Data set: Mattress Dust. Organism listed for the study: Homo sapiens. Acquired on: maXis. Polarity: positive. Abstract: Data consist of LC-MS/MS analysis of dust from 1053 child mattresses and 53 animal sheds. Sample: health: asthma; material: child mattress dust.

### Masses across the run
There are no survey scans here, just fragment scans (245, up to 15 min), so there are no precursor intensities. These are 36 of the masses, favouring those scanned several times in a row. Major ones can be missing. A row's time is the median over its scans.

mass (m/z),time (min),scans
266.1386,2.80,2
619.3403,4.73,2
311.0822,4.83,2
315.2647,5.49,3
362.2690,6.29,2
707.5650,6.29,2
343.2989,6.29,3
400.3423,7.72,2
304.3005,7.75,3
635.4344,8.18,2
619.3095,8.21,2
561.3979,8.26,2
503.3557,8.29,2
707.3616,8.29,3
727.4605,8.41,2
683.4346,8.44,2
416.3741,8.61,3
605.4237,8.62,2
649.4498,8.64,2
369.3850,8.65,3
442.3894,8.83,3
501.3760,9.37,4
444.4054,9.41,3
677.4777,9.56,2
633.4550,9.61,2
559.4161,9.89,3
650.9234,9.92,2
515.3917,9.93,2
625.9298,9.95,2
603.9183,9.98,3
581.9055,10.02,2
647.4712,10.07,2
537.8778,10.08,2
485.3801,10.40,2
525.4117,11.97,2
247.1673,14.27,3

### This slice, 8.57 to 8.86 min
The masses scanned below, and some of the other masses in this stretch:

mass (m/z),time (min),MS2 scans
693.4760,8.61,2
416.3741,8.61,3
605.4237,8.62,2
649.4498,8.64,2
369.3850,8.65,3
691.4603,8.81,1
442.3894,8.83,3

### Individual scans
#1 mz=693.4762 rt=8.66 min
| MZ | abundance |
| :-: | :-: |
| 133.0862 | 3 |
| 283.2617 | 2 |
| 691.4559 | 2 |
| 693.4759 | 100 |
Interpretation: Tentative composition C36H69O12+. (p = 0.53).
Peaks: 133.0862 = C6H13O3+; 283.2617 = C18H35O2+; 693.4759 = C36H69O12+ (precursor)
Possible structures for C36H68O12 [M+H]+ (probability): CCCCCCCCCCCCCCCC(=O)OCCOCCOCCOCCOCCOCCOCCOC(=O)CCCCC(=O)O (0.33); none of these (0.67)

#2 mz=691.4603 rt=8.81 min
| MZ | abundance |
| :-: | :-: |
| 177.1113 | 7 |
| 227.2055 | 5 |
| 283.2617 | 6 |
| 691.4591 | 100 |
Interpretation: [M+Na]+ of C34H68O12; a weak lead is CCCCCCCCCCCCCC(=O)OCCOCCOCCOCCOCCOCCOCCOCCOCCOCCO or something close to it. (p = 0.54). Likely class: Fatty Acyls. Another ion of the same compound would help confirm this.
Peaks: 283.2617 = C18H35O2+; 691.4591 = C34H68NaO12+ (precursor)

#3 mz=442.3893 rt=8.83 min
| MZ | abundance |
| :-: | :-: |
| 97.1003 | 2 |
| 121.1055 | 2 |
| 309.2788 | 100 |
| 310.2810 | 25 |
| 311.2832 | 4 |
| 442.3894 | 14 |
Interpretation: Tentative composition C26H52NO4+. A better scan would help confirm this. (p = 0.87).
Peaks: 309.2788 = C20H37O2+; 442.3894 = C26H52NO4+ (precursor)

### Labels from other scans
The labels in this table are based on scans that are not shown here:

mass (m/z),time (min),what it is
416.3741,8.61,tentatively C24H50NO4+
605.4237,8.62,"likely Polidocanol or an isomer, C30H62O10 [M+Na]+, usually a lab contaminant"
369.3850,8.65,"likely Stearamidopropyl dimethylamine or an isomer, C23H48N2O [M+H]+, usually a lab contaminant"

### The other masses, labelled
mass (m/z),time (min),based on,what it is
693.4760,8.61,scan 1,tentatively C36H69O12+
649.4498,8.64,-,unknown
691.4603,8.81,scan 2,"tentatively CCCCCCCCCCCCCC(=O)OCCOCCOCCOCCOCCOCCOCCOCCOCCOCCO or an isomer, C34H68O12 [M+Na]+, usually a lab contaminant"
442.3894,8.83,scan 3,tentatively C26H52NO4+